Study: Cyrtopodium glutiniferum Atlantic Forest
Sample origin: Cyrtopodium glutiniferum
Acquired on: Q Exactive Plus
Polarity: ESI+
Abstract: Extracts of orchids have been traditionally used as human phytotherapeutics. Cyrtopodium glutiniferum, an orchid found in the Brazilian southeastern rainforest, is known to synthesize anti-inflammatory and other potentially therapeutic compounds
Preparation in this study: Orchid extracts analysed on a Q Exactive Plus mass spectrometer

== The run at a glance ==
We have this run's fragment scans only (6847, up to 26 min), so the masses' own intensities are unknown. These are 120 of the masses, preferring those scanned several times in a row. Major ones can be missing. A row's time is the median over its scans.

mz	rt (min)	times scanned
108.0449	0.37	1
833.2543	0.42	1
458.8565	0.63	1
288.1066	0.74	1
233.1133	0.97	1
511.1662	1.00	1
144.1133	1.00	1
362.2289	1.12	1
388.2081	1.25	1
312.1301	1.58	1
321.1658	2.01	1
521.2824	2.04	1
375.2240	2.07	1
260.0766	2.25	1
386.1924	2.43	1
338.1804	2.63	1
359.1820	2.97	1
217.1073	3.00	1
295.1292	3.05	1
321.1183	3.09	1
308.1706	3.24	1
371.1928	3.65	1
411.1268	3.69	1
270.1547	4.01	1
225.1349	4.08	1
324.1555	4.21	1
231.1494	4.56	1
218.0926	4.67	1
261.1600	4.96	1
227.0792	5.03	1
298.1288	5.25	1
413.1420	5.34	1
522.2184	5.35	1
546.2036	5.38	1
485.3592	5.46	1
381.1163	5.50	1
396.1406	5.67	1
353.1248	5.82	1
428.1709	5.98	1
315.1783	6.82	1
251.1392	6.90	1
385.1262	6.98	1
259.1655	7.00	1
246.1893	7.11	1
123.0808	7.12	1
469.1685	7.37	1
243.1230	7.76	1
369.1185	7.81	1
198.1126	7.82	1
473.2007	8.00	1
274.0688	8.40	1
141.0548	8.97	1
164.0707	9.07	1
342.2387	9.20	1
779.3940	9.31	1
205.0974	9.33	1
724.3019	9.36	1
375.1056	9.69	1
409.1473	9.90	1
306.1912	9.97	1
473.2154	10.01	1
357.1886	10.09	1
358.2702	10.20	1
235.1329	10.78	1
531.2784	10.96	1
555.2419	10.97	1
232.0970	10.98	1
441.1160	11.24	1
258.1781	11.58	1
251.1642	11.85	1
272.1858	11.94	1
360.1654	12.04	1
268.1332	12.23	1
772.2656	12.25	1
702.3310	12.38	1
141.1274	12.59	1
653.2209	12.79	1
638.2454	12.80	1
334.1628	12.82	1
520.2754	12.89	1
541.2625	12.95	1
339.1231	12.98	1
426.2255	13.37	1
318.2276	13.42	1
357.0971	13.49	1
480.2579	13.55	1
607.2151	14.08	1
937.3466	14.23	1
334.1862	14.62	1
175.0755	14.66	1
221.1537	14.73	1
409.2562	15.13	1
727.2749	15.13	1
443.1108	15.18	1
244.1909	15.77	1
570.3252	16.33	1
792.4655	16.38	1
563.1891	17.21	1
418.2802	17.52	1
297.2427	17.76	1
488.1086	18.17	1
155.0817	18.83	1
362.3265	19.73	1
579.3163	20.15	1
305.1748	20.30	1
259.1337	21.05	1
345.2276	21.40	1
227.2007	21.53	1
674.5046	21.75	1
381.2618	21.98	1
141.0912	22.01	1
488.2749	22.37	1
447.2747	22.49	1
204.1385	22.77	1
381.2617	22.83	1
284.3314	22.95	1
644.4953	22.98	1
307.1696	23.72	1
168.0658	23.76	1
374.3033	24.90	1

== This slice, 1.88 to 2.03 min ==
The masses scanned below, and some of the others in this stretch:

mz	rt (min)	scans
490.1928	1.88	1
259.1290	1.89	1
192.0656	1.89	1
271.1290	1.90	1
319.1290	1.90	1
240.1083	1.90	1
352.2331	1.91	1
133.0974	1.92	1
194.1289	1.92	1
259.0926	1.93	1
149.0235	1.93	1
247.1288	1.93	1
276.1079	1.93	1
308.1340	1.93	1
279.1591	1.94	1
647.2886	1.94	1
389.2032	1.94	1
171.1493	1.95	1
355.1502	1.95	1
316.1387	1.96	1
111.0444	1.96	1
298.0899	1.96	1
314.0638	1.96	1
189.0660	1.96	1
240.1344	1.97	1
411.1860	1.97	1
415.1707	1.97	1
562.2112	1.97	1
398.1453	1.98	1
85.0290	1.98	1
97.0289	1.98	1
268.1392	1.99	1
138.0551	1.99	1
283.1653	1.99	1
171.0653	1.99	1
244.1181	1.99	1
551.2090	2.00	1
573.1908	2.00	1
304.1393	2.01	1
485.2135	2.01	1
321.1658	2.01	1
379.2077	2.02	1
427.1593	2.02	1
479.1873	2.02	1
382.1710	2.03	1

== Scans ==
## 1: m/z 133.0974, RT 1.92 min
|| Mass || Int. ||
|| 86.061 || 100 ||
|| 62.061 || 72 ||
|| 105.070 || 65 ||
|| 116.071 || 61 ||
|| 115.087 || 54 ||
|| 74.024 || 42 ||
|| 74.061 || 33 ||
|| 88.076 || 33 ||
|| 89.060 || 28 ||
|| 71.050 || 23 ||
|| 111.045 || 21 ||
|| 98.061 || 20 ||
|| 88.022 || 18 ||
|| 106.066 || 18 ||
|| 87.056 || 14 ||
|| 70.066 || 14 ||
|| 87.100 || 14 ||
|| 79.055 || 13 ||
C5H13N2O2+; most likely C5H12N2O2 as [M+H]+. No structure assigned. (p = 0.85).
Peak assignments: 116.071 C5H10NO2+ (NH3 lost) | 115.087 C5H11N2O+ (H2O lost) | 98.061 C5H8NO+ (H2O + NH3 lost) | 89.060 C4H9O2+ (CH4N2 lost) | 88.076 C4H10NO+ (CH3NO lost) | 87.056 C3H7N2O+ (C2H6O lost) | 86.061 C4H8NO+ (CH5NO lost) | 74.061 C3H8NO+ (C2H5NO lost) | 74.024 C2H4NO2+ (C3H9N lost) | 71.050 C4H7O+ (CH6N2O lost) | 70.066 C4H8N+ (CH5NO2 lost) | 62.061 C2H8NO+ (C3H5NO lost)

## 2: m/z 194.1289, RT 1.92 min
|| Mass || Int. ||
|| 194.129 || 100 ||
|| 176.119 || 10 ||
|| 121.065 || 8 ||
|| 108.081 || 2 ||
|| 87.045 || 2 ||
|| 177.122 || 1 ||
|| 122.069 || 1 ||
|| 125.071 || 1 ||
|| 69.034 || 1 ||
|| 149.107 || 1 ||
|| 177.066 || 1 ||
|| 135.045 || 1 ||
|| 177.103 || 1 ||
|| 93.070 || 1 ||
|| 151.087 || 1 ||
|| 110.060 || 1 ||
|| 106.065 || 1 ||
The ion is C10H16N3O+. (p = 0.97).
Peak assignments: 194.129 C10H16N3O+ (precursor) | 177.103 C10H13N2O+ (NH3 lost) | 176.119 C10H14N3+ (H2O lost) | 151.087 C8H11N2O+ (C2H5N lost) | 149.107 C9H13N2+ (CH3NO lost) | 125.071 C6H9N2O+ (C4H7N lost) | 121.065 C8H9O+ (C2H7N3 lost) | 110.060 C6H8NO+ (C4H8N2 lost) | 108.081 C7H10N+ (C3H6N2O lost) | 106.065 C7H8N+ (C3H8N2O lost) | 93.070 C7H9+ (C3H7N3O lost) | 69.034 C4H5O+ (C6H11N3 lost)

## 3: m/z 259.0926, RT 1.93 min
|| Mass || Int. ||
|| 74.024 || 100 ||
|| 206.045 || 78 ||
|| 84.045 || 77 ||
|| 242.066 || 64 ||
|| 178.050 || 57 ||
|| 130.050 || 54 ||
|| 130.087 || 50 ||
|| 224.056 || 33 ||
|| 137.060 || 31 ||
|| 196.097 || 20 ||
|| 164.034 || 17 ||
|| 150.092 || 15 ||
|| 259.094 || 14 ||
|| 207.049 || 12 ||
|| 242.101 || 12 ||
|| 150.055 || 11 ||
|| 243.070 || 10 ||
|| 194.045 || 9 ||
The ion is C10H15N2O6+. (p = 1.00).
Peak assignments: 259.094 C10H15N2O6+ (precursor) | 242.066 C10H12NO6+ (NH3 lost) | 224.056 C10H10NO5+ (H2O + NH3 lost) | 206.045 C10H8NO4+ (2 H2O + NH3 lost) | 194.045 C9H8NO4+ | 178.050 C9H8NO3+ | 164.034 C8H6NO3+ | 150.092 C9H12NO+ (CH3NO5 lost) | 150.055 C8H8NO2+ (C2H7NO4 lost) | 137.060 C8H9O2+ (C2H6N2O4 lost) | 130.087 C6H12NO2+ (C4H3NO4 lost) | 130.050 C5H8NO3+ (C5H7NO3 lost) | 84.045 C4H6NO+ (C6H9NO5 lost) | 74.024 C2H4NO2+ (C8H11NO4 lost)

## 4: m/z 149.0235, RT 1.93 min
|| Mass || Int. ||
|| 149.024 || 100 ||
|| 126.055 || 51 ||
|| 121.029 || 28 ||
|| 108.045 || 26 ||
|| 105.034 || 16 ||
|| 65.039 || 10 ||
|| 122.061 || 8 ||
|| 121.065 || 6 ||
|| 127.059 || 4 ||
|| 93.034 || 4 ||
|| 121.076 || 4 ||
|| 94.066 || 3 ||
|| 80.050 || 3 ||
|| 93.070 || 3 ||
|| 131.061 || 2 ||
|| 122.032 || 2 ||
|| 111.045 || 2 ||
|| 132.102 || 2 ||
Best ion formula, uncertain: C8H5O3+. May be an in-source fragment.

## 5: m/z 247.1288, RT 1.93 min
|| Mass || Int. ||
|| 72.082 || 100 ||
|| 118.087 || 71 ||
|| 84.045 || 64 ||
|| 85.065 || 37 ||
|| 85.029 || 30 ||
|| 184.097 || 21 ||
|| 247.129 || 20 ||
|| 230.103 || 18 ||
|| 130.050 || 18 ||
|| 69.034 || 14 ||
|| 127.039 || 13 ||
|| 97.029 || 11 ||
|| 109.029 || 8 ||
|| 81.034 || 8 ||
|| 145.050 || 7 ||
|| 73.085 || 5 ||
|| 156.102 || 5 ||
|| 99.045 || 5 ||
[M+H]+ of C10H18N2O5; best candidate, uncertain: gamma-glutamylvaline, CC(C)C(NC(=O)CCC(N)C(=O)O)C(=O)O. (p = 0.67).
Peak assignments: 247.129 C10H19N2O5+ (precursor) | 230.103 C10H16NO5+ (NH3 lost) | 184.097 C9H14NO3+ (CH5NO2 lost) | 156.102 C8H14NO2+ (C2H5NO3 lost) | 145.050 C6H9O4+ (C4H10N2O lost) | 130.050 C5H8NO3+ (C5H11NO2 lost) | 127.039 C6H7O3+ (C4H12N2O2 lost) | 118.087 C5H12NO2+ (C5H7NO3 lost) | 109.029 C6H5O2+ | 99.045 C5H7O2+ (C5H12N2O3 lost) | 97.029 C5H5O2+ (C5H14N2O3 lost) | 85.065 C5H9O+ (C5H10N2O4 lost) | 85.029 C4H5O2+ (C6H14N2O3 lost) | 84.045 C4H6NO+ (C6H13NO4 lost) | 81.034 C5H5O+ (C5H14N2O4 lost) | 72.082 C4H10N+ (C6H9NO5 lost) | 69.034 C4H5O+ (C6H14N2O4 lost)
Possible structures for C10H18N2O5 [M+H]+ (probability): gamma-glutamylvaline, CC(C)C(NC(=O)CCC(N)C(=O)O)C(=O)O (0.67) | 2-amino-5-[[(1S)-1-carboxybutyl]amino]-5-oxopentanoic acid, CCCC(NC(=O)CCC(N)C(=O)O)C(=O)O (0.04) | other (0.29)

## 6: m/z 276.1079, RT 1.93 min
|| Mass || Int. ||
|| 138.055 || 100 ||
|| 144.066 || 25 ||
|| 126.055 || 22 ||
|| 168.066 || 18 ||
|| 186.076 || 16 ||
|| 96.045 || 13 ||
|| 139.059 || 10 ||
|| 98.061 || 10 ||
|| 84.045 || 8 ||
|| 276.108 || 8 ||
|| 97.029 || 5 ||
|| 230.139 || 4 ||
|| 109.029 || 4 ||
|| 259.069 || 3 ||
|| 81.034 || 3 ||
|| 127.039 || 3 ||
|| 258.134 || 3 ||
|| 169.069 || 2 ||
The ion is C11H18NO7+. (p = 1.00). Likely class: Organooxygen compounds.
Peak assignments: 276.108 C11H18NO7+ (precursor) | 186.076 C8H12NO4+ (C3H6O3 lost) | 168.066 C8H10NO3+ (C3H8O4 lost) | 144.066 C6H10NO3+ (C5H8O4 lost) | 138.055 C7H8NO2+ (C4H10O5 lost) | 126.055 C6H8NO2+ (C5H10O5 lost) | 109.029 C6H5O2+ (C5H13NO5 lost) | 98.061 C5H8NO+ (C6H10O6 lost) | 97.029 C5H5O2+ (C6H13NO5 lost) | 96.045 C5H6NO+ (C6H12O6 lost) | 84.045 C4H6NO+ (C7H12O6 lost)

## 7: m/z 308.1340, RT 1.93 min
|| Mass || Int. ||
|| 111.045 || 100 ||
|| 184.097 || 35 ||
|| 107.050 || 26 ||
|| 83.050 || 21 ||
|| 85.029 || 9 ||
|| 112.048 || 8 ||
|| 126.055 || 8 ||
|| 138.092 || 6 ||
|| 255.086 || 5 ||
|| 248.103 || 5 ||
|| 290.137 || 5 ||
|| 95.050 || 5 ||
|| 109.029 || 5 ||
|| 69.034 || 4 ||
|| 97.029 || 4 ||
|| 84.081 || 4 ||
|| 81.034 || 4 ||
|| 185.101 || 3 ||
The ion is C12H22NO8+. (p = 1.00).
Peak assignments: 255.086 C12H15O6+ (2 H2O + NH3 lost) | 184.097 C9H14NO3+ (C3H8O5 lost) | 111.045 C6H7O2+ (C6H15NO6 lost) | 109.029 C6H5O2+ | 107.050 C7H7O+ | 95.050 C6H7O+ | 85.029 C4H5O2+ | 83.050 C5H7O+ | 69.034 C4H5O+

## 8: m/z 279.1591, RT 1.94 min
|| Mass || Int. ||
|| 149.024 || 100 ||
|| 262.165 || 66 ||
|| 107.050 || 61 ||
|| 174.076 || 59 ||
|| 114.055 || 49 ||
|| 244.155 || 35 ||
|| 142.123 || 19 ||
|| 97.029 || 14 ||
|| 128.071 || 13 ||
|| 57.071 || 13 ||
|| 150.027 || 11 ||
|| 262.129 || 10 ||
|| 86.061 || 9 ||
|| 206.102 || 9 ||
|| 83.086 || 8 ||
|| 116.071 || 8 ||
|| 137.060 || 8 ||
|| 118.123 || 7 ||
Best ion formula, uncertain: C16H23O4+. Much of the strong signal is not assigned to this ion.

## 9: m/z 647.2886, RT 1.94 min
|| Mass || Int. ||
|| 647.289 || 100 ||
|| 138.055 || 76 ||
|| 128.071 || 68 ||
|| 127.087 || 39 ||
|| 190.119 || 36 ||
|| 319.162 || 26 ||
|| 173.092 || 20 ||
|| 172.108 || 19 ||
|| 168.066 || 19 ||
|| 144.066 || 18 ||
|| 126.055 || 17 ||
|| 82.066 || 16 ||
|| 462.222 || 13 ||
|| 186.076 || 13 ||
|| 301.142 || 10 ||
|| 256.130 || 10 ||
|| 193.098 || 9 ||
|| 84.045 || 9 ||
Likely (NAM)-Aem(NH2), CC(=O)NC1C(O)OC(CO)C(O)C1OC(C)C(=O)NC(C)C(=O)NC(CCC(=O)NC(CCCC(N)C(N)=O)C(=O)O)C(=O)O or a close isomer (C26H44N6O14, [M+H-H2O]+). (p = 0.83). Likely class: Saccharolipids.
Peak assignments: 647.289 C26H43N6O13+ (precursor) | 462.222 C18H32N5O9+ (C8H11NO4 lost) | 319.162 C12H23N4O6+ | 301.142 C14H17N6O2+ | 256.130 C11H18N3O4+ | 193.098 C10H13N2O2+ | 190.119 C7H16N3O3+ | 186.076 C8H12NO4+ | 173.092 C7H13N2O3+ | 172.108 C7H14N3O2+ | 168.066 C8H10NO3+ | 144.066 C6H10NO3+ | 138.055 C7H8NO2+ | 128.071 C6H10NO2+ | 127.087 C6H11N2O+ | 126.055 C6H8NO2+ | 84.045 C4H6NO+ | 82.066 C5H8N+
Possible structures for C26H44N6O14 [M+H-H2O]+ (probability): (NAM)-Aem(NH2), CC(=O)NC1C(O)OC(CO)C(O)C1OC(C)C(=O)NC(C)C(=O)NC(CCC(=O)NC(CCCC(N)C(N)=O)C(=O)O)C(=O)O (0.42) | CC(NC(=O)C(C)OC1C(O)C(CO)OC(O)C1CC(N)=O)C(=O)NC(CCC(=O)NC(CCCC(N)C(N)=O)C(=O)O)C(=O)O (0.05) | CC(=O)NC(C=O)C(OC(C)C(=O)NC(C)C(=O)NC(CCC(=O)NC(CCCC(N)C(N)=O)C(=O)O)C(=O)O)C(O)C(O)CO (0.04) | other (0.49)

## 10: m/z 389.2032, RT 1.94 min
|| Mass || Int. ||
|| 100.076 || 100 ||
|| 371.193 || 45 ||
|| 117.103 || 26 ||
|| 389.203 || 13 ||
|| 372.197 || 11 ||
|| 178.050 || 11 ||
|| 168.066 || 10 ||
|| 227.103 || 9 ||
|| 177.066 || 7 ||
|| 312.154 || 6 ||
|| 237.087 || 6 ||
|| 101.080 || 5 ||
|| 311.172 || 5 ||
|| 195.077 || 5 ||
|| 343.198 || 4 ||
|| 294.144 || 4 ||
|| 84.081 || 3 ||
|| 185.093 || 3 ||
C16H29N4O7+; most likely C16H28N4O7 as [M+H]+. No structure assigned. (p = 0.94).
Peak assignments: 389.203 C16H29N4O7+ (precursor) | 371.193 C16H27N4O6+ (H2O lost) | 311.172 C14H23N4O4+ (C2H6O3 lost) | 227.103 C10H15N2O4+ (C6H14N2O3 lost) | 195.077 C9H11N2O3+ (C7H18N2O4 lost) | 178.050 C9H8NO3+ | 177.066 C9H9N2O2+ | 168.066 C8H10NO3+ | 117.103 C5H13N2O+ | 100.076 C5H10NO+
Possible structures for C16H28N4O7 [M+H]+ (probability): CC(=O)NCCCNC(=O)CC(O)(CC(=O)NCCCNC(C)=O)C(=O)O (in silico) (0.21) | other (0.79)

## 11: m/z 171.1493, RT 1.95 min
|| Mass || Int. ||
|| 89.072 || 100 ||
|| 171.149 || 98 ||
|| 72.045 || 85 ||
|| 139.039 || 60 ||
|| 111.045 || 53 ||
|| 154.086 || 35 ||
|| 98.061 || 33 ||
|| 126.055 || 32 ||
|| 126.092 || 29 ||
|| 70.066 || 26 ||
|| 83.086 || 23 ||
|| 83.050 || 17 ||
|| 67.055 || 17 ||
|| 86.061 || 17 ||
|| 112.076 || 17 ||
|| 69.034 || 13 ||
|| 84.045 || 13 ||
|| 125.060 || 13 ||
C9H19N2O+; most likely C9H18N2O as [M+H]+. No structure assigned. (p = 0.82).
Peak assignments: 171.149 C9H19N2O+ (precursor) | 126.092 C7H12NO+ (C2H7N lost) | 112.076 C6H10NO+ (C3H9N lost) | 98.061 C5H8NO+ (C4H11N lost) | 89.072 C3H9N2O+ (C6H10 lost) | 86.061 C4H8NO+ (C5H11N lost) | 84.045 C4H6NO+ (C5H13N lost) | 83.086 C6H11+ (C3H8N2O lost) | 83.050 C5H7O+ (C4H12N2 lost) | 72.045 C3H6NO+ (C6H13N lost) | 70.066 C4H8N+ (C5H11NO lost) | 69.034 C4H5O+ (C5H14N2 lost) | 67.055 C5H7+ (C4H12N2O lost)

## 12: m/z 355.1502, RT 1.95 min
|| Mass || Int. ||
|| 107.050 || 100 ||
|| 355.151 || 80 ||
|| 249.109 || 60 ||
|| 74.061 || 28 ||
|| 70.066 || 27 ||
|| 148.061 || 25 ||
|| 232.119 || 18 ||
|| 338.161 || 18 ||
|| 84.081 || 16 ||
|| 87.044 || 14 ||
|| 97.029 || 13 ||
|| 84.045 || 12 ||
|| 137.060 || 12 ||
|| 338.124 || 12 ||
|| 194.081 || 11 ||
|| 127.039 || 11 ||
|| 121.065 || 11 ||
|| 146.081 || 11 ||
C16H23N2O7+; most likely C16H22N2O7 as [M+H]+. No structure assigned. (p = 0.74).
Peak assignments: 355.151 C16H23N2O7+ (precursor) | 249.109 C9H17N2O6+ (C7H6O lost) | 232.119 C10H18NO5+ (C6H5NO2 lost) | 148.061 C5H10NO4+ | 146.081 C6H12NO3+ | 137.060 C8H9O2+ | 127.039 C6H7O3+ | 121.065 C8H9O+ | 107.050 C7H7O+ | 97.029 C5H5O2+ | 87.044 C4H7O2+ | 84.081 C5H10N+ | 84.045 C4H6NO+ | 74.061 C3H8NO+ | 70.066 C4H8N+

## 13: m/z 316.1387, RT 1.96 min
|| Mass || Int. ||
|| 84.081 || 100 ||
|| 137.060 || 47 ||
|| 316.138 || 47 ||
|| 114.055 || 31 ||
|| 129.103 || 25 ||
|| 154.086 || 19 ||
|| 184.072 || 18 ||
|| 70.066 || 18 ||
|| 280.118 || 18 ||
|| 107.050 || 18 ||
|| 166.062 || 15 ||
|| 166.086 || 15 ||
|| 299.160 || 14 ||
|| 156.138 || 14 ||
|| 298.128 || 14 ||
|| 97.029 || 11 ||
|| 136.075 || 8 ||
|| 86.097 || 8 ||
Tentative formulas, best first: C14H22NO7+, score 0.55. If C14H22NO7+: fragment formulas: 166.086 C9H12NO2+, 156.138 C9H18NO+, 154.086 C8H12NO2+, 137.060 C8H9O2+, 136.075 C8H10NO+, 114.055 C5H8NO2+, 107.050 C7H7O+, 97.029 C5H5O2+, 86.097 C5H12N+, 84.081 C5H10N+, 70.066 C4H8N+. Neutral losses: H2O to 298.128, 2 H2O to 280.118, C6H10O5 to 154.086.

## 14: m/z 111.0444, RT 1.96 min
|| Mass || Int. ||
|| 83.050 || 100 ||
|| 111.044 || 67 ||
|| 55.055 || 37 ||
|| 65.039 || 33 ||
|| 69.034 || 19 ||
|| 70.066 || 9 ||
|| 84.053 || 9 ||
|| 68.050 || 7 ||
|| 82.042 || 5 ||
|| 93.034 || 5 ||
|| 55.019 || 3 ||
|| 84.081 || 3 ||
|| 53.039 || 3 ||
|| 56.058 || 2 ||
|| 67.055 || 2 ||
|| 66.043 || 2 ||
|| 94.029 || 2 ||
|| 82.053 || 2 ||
C6H7O2+; most likely C6H6O2 as [M+H]+. No structure assigned. (p = 0.94).
Peak assignments: 111.044 C6H7O2+ (precursor) | 93.034 C6H5O+ (H2O lost) | 83.050 C5H7O+ (CO lost) | 69.034 C4H5O+ (C2H2O lost) | 65.039 C5H5+ (CH2O2 lost) | 55.055 C4H7+ (C2O2 lost)
Possible structures for C6H6O2 [M+H]+ (probability): 2-Furanacetaldehyde, O=CCc1ccco1 (0.12) | Hydroquinone, Oc1ccc(O)cc1 (0.05) | Resorcinol, Oc1cccc(O)c1 (0.04) | 2-(furan-3-yl)acetaldehyde, O=CCc1ccoc1 (0.03) | other (0.76)

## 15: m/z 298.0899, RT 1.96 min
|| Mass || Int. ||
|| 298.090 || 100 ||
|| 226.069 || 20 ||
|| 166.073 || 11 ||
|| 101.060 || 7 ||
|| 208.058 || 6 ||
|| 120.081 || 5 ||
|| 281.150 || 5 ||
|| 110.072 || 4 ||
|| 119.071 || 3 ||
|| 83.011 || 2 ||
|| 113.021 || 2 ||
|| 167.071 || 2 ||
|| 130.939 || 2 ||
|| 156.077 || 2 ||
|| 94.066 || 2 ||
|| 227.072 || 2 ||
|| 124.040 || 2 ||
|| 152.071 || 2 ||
C11H17NNaO7+; most likely C11H17NO7 as [M+Na]+. No structure assigned. (p = 0.88).
Peak assignments: 298.090 C11H17NNaO7+ (precursor) | 226.069 C8H13NNaO5+ (C3H4O2 lost) | 208.058 C8H11NNaO4+ (C3H6O3 lost) | 167.071 C9H11O3+ (C2H6NNaO4 lost) | 152.071 C8H10NO2+ (C3H7NaO5 lost) | 124.040 C6H6NO2+ (C5H11NaO5 lost) | 120.081 C8H10N+ (C3H7NaO7 lost) | 119.071 C5H11O3+ (C6H6NNaO4 lost) | 113.021 C3H6NaO3+ (C8H11NO4 lost) | 101.060 C5H9O2+ (C6H8NNaO5 lost) | 94.066 C6H8N+ | 83.011 C2H4NaO2+
Possible structures for C11H17NO7 [M+Na]+ (probability): CC(O)=NC1C2OCC(O2)C(O)C1OC(C)C(=O)O (0.32) | CC(=O)NC1C2COC(O2)C(O)C1OC(C)C(=O)O (0.07) | C=CC(=O)N(C(C)=O)C1C(O)OC(CO)C(O)C1O (0.03) | other (0.58)

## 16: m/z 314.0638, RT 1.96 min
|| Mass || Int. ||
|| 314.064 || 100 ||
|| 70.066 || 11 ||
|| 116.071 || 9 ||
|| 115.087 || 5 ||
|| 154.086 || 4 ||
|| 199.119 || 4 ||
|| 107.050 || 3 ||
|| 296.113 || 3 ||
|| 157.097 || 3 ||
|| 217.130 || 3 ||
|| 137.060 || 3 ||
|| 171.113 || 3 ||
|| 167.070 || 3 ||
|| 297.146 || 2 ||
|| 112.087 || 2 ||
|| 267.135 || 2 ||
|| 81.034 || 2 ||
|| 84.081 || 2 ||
Comes out with scan 15, and the two masses fit one molecule, C11H17NO7, as [M+Na]+ there and [M+K]+ here. So this ion is probably C11H17KNO7+.
Peak assignments: 314.064 C11H17KNO7+ (precursor) | 167.070 C9H11O3+ (C2H6KNO4 lost) | 154.086 C8H12NO2+ (C3H5KO5 lost) | 137.060 C8H9O2+ (C3H8KNO5 lost) | 116.071 C5H10NO2+ (C6H7KO5 lost) | 107.050 C7H7O+ | 84.081 C5H10N+ | 81.034 C5H5O+ | 70.066 C4H8N+

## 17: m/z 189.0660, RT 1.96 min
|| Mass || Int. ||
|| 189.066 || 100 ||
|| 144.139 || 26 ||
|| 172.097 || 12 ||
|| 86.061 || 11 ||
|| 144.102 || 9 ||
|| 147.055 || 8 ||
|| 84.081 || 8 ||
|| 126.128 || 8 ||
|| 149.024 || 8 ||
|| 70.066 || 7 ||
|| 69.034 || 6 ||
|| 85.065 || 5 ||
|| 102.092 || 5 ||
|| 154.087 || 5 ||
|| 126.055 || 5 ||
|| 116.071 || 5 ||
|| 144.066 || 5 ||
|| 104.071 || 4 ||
Neutral losses: C2H2O to 147.055. By mass alone: 86.061 C4H8NO+, 85.065 C5H9O+, 70.066 C4H8N+, 69.034 C4H5O+. Possible markers: 70.066 (proline immonium).

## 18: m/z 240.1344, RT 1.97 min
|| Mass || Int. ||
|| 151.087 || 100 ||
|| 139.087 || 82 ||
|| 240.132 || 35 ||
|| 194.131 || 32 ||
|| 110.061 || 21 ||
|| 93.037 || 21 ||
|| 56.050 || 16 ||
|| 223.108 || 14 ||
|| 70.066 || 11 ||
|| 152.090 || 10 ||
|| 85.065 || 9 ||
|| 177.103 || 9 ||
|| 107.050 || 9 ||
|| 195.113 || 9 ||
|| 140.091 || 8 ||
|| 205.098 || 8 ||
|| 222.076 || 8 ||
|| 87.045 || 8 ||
Best ion formula, uncertain: C11H18N3O3+. (p = 0.88).
Peak assignments: 223.108 C11H15N2O3+ (NH3 lost) | 205.098 C11H13N2O2+ (H2O + NH3 lost) | 177.103 C10H13N2O+ (CH5NO2 lost) | 151.087 C8H11N2O+ (C3H7NO2 lost) | 139.087 C7H11N2O+ (C4H7NO2 lost) | 110.061 C6H8NO+ (C5H10N2O2 lost) | 107.050 C7H7O+ (C4H11N3O2 lost) | 87.045 C4H7O2+ (C7H11N3O lost) | 85.065 C5H9O+ (C6H9N3O2 lost) | 70.066 C4H8N+ (C7H10N2O3 lost) | 56.050 C3H6N+ (C8H12N2O3 lost)

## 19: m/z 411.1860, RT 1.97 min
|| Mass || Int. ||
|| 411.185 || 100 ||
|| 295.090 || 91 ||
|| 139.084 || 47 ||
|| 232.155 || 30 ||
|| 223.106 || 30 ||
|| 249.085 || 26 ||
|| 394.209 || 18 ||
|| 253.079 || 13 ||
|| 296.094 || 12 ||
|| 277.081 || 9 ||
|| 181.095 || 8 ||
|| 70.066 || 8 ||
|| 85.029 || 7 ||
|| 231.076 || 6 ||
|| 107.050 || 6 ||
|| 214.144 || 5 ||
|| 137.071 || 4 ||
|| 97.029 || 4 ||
Comes out with scan 10, and the two masses fit one molecule, C16H28N4O7, as [M+H]+ there and [M+Na]+ here. So this ion is probably C16H28N4NaO7+.
Peak assignments: 411.185 C16H28N4NaO7+ (precursor) | 295.090 C11H16N2NaO6+ (C5H12N2O lost) | 277.081 C11H14N2NaO5+ (C5H14N2O2 lost) | 253.079 C6H13N4O7+ (C10H15Na lost) | 232.155 C11H22NO4+ (C5H6N3NaO3 lost) | 231.076 C10H12N2NaO3+ (C6H16N2O4 lost) | 214.144 C11H20NO3+ (C5H8N3NaO4 lost) | 181.095 C7H14N2NaO2+ | 139.084 C5H12N2NaO+ | 137.071 C7H9N2O+ | 107.050 C7H7O+ | 97.029 C5H5O2+ | 85.029 C4H5O2+ | 70.066 C4H8N+
Possible structures for C16H28N4O7 [M+Na]+ (probability): CC(=O)NCCCNC(=O)CC(O)(CC(=O)NCCCNC(C)=O)C(=O)O (in silico) (0.13) | O=CNCCCCNC(=O)CC(O)(CC(=O)NCCCCNC=O)C(=O)O (in silico) (0.03) | other (0.84)

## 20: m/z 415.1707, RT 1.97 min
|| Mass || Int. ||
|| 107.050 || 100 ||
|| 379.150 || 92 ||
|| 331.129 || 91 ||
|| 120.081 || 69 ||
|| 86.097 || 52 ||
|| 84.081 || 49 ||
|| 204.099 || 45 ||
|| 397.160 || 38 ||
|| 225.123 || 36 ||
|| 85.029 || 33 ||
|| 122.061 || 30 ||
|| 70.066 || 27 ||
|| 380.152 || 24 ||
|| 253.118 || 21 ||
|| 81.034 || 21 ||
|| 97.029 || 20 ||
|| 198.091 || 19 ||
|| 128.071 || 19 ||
Neutral losses: 2 H2O to 379.150, C6H10O5 to 253.118. By mass alone: 128.071 C6H10NO2+, 122.061 C7H8NO+, 120.081 C8H10N+, 107.050 C7H7O+, 97.029 C5H5O2+, 86.097 C5H12N+, 85.029 C4H5O2+, 84.081 C5H10N+, 81.034 C5H5O+, 70.066 C4H8N+. Possible markers: 120.081 (phenylalanine immonium), 86.097 (leucine or isoleucine immonium), 84.081 (lysine or pipecolate immonium).

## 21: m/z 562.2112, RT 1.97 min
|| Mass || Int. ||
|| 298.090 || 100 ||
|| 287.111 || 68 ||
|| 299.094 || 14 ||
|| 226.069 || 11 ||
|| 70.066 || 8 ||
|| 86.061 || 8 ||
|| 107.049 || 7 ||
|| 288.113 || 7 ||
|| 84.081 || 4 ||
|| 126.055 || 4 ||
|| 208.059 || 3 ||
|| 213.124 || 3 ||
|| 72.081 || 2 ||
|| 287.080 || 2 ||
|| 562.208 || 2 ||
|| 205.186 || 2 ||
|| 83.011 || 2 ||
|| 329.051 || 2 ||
By mass alone: 107.049 C7H7O+, 86.061 C4H8NO+, 70.066 C4H8N+.

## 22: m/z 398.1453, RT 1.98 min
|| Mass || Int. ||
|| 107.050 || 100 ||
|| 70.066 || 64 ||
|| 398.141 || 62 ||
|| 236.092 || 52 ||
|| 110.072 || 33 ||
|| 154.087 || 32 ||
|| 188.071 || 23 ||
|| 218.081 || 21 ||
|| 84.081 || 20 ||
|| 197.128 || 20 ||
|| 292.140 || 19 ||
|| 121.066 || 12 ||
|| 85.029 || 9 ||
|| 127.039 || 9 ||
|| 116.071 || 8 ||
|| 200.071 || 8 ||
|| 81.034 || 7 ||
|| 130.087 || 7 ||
Neutral losses: C6H12O6 to 218.081. By mass alone: 154.087 C8H12NO2+, 130.087 C6H12NO2+, 127.039 C6H7O3+, 121.066 C8H9O+, 116.071 C5H10NO2+, 110.072 C5H8N3+, 107.050 C7H7O+, 85.029 C4H5O2+, 84.081 C5H10N+, 81.034 C5H5O+. Possible markers: 110.072 (histidine immonium), 84.081 (lysine or pipecolate immonium).

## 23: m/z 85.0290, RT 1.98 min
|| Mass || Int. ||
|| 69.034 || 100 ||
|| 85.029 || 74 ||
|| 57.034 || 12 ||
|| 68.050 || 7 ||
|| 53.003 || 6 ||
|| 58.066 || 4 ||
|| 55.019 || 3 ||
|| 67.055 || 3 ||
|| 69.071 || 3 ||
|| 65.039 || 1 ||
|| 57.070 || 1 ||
Best ion formula, uncertain: C4H5O2+.

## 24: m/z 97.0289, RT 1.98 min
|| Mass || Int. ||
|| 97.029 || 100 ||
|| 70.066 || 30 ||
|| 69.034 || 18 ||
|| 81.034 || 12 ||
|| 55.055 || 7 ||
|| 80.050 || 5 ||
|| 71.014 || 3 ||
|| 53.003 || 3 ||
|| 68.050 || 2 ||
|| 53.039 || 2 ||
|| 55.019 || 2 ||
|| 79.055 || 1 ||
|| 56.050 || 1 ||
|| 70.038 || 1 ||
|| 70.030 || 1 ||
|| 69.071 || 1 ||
Neutral losses: CO to 69.034. By mass alone: 81.034 C5H5O+.

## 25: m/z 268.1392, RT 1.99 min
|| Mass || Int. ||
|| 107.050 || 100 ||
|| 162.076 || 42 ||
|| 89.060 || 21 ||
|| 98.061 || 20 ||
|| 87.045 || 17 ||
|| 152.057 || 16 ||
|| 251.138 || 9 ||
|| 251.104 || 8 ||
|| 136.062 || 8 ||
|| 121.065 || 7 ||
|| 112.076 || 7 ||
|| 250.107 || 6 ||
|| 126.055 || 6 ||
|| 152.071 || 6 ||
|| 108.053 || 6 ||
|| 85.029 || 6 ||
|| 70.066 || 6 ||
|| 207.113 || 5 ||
Tentative formulas, best first: C10H22NO7+, score 0.87. If C10H22NO7+: assigned product ions: 162.076 C6H12NO4+, 152.071 C8H10NO2+, 152.057 C4H10NO5+, 121.065 C8H9O+, 107.050 C7H7O+, 89.060 C4H9O2+, 87.045 C4H7O2+, 85.029 C4H5O2+.

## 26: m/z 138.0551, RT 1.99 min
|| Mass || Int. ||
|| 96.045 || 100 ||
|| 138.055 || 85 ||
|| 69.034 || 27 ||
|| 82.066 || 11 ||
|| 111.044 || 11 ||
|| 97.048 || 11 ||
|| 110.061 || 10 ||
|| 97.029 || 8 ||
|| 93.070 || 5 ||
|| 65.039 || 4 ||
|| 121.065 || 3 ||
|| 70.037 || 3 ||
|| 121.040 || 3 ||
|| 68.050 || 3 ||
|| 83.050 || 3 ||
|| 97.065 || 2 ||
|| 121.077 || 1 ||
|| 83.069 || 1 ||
The ion is C7H8NO2+. (p = 1.00).
Peak assignments: 138.055 C7H8NO2+ (precursor) | 111.044 C6H7O2+ (HCN lost) | 110.061 C6H8NO+ (CO lost) | 97.029 C5H5O2+ (C2H3N lost) | 96.045 C5H6NO+ (C2H2O lost) | 82.066 C5H8N+ (C2O2 lost) | 69.034 C4H5O+ (C3H3NO lost)

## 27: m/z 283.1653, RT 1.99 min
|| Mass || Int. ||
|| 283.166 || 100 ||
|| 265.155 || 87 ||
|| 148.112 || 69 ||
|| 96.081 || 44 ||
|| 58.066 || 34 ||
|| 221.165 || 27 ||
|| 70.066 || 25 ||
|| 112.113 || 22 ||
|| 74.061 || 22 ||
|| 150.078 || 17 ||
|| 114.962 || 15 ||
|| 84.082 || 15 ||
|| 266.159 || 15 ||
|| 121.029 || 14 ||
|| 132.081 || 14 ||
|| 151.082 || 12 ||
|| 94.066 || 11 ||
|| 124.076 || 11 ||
Best ion formula, uncertain: C14H23N2O4+. (p = 0.90).
Peak assignments: 283.166 C14H23N2O4+ (precursor) | 265.155 C14H21N2O3+ (H2O lost) | 221.165 C13H21N2O+ (CH2O3 lost) | 148.112 C10H14N+ (C4H9NO4 lost) | 132.081 C9H10N+ (C5H13NO4 lost) | 124.076 C7H10NO+ (C7H13NO3 lost) | 121.029 C7H5O2+ (C7H18N2O2 lost) | 112.113 C7H14N+ (C7H9NO4 lost) | 96.081 C6H10N+ (C8H13NO4 lost) | 94.066 C6H8N+ (C8H15NO4 lost) | 84.082 C5H10N+ (C9H13NO4 lost) | 74.061 C3H8NO+ | 70.066 C4H8N+ | 58.066 C3H8N+

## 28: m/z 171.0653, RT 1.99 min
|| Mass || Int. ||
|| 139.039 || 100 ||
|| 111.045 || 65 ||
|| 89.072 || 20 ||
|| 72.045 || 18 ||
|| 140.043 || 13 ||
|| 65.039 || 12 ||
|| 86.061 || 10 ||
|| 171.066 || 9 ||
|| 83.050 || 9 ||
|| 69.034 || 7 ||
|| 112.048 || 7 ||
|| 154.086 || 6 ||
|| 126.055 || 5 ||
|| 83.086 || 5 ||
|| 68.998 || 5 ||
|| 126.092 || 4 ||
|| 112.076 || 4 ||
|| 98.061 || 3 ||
C8H11O4+; most likely C8H10O4 as [M+H]+. No structure assigned. (p = 0.96).
Peak assignments: 171.066 C8H11O4+ (precursor) | 139.039 C7H7O3+ (CH4O lost) | 111.045 C6H7O2+ (C2H4O2 lost) | 83.086 C6H11+ (C2O4 lost) | 83.050 C5H7O+ (C3H4O3 lost) | 69.034 C4H5O+ (C4H6O3 lost) | 68.998 C3HO2+ (C5H10O2 lost) | 65.039 C5H5+ (C3H6O4 lost)

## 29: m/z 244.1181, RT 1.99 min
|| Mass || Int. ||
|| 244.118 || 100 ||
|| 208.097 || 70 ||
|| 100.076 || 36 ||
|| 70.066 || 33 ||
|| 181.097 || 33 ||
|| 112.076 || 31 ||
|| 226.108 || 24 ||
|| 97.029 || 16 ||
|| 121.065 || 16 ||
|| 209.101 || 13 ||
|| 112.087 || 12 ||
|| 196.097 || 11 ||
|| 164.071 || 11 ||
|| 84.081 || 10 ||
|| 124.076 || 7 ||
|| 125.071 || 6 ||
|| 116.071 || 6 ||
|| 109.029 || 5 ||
The ion is C11H18NO5+. (p = 0.99).
Peak assignments: 244.118 C11H18NO5+ (precursor) | 226.108 C11H16NO4+ (H2O lost) | 208.097 C11H14NO3+ (2 H2O lost) | 196.097 C10H14NO3+ (CH4O2 lost) | 164.071 C9H10NO2+ | 124.076 C7H10NO+ (C4H8O4 lost) | 121.065 C8H9O+ (C3H9NO4 lost) | 116.071 C5H10NO2+ (C6H8O3 lost) | 112.076 C6H10NO+ (C5H8O4 lost) | 109.029 C6H5O2+ (C5H13NO3 lost) | 100.076 C5H10NO+ (C6H8O4 lost) | 97.029 C5H5O2+ (C6H13NO3 lost) | 84.081 C5H10N+ (C6H8O5 lost) | 70.066 C4H8N+ (C7H10O5 lost)

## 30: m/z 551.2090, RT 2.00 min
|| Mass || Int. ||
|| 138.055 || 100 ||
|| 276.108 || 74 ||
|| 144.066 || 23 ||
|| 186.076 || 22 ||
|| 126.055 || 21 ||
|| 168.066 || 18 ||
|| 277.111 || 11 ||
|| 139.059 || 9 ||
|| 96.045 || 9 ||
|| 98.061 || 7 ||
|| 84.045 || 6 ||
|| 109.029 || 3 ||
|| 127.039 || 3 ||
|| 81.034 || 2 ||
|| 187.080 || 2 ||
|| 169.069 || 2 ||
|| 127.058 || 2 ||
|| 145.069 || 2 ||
Comes out with scan 15, and together they fit one molecule, C11H17NO7, as [M+Na]+ there and [2M+H]+ here. The ion is then C22H35N2O14+.
Peak assignments: 276.108 C11H18NO7+ | 186.076 C8H12NO4+ | 168.066 C8H10NO3+ | 144.066 C6H10NO3+ | 138.055 C7H8NO2+ | 126.055 C6H8NO2+ | 98.061 C5H8NO+ | 96.045 C5H6NO+ | 84.045 C4H6NO+

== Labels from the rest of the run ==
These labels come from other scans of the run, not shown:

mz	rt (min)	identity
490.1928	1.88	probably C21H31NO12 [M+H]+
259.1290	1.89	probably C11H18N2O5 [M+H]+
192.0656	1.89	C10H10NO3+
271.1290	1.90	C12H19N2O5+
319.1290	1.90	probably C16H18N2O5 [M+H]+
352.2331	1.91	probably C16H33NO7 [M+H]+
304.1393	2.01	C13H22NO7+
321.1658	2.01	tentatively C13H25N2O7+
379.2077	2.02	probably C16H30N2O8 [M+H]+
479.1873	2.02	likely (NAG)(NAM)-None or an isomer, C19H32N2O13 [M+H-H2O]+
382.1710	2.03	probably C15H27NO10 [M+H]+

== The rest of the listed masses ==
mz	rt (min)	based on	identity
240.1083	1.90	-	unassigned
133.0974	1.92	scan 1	probably C5H12N2O2 [M+H]+
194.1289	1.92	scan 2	C10H16N3O+
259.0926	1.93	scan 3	C10H15N2O6+
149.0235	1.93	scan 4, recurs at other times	tentatively C8H5O3+ (perhaps background, or a peak's tail)
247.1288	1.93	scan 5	tentatively gamma-glutamylvaline, C10H18N2O5 [M+H]+
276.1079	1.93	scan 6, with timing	probably [M+H]+ of the molecule that gives 298.0899 (C11H17NO7)
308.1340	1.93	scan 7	C12H22NO8+
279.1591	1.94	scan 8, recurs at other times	tentatively C16H23O4+ (the spectrum may be mixed) (perhaps background, or a peak's tail)
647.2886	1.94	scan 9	likely (NAM)-Aem(NH2) or an isomer, C26H44N6O14 [M+H-H2O]+
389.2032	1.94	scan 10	probably C16H28N4O7 [M+H]+
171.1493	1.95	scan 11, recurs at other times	probably C9H18N2O [M+H]+ (perhaps background, or a peak's tail)
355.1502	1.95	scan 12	probably C16H22N2O7 [M+H]+
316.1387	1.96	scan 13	unassigned
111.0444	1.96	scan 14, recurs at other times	probably C6H6O2 [M+H]+ (perhaps background, or a peak's tail)
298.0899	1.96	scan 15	probably C11H17NO7 [M+Na]+
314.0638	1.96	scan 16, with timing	probably [M+K]+ of the molecule that gives 298.0899 (C11H17NO7)
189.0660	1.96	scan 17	unassigned
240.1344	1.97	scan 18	tentatively C11H18N3O3+
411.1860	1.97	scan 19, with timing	probably [M+Na]+ of the molecule that gives 389.2032 (C16H28N4O7)
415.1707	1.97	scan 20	unassigned
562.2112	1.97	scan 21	unassigned
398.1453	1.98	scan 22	unassigned
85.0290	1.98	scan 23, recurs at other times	tentatively C4H5O2+ (perhaps background, or a peak's tail)
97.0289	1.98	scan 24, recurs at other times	unassigned (perhaps background, or a peak's tail)
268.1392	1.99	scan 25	unassigned
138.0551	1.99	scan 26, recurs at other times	C7H8NO2+ (perhaps background, or a peak's tail)
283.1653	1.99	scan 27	tentatively C14H23N2O4+
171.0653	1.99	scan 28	probably C8H10O4 [M+H]+
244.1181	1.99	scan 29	C11H18NO5+
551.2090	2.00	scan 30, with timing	probably [2M+H]+ of the molecule that gives 298.0899 (C11H17NO7)
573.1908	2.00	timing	probably [2M+Na]+ of the molecule that gives 298.0899 (C11H17NO7)
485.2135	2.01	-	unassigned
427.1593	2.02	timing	probably [M+K]+ of the molecule that gives 389.2032 (C16H28N4O7)

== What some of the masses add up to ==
- At 1.94 min, 3 masses probably come from one molecule, C16H28N4O7: 389.2032 [M+H]+, 411.1860 [M+Na]+ and 427.1593 [M+K]+.
- At 1.96 min, 5 masses probably come from one molecule, C11H17NO7: 298.0899 [M+Na]+, 276.1079 [M+H]+, 314.0638 [M+K]+, 551.2090 [2M+H]+ and 573.1908 [2M+Na]+.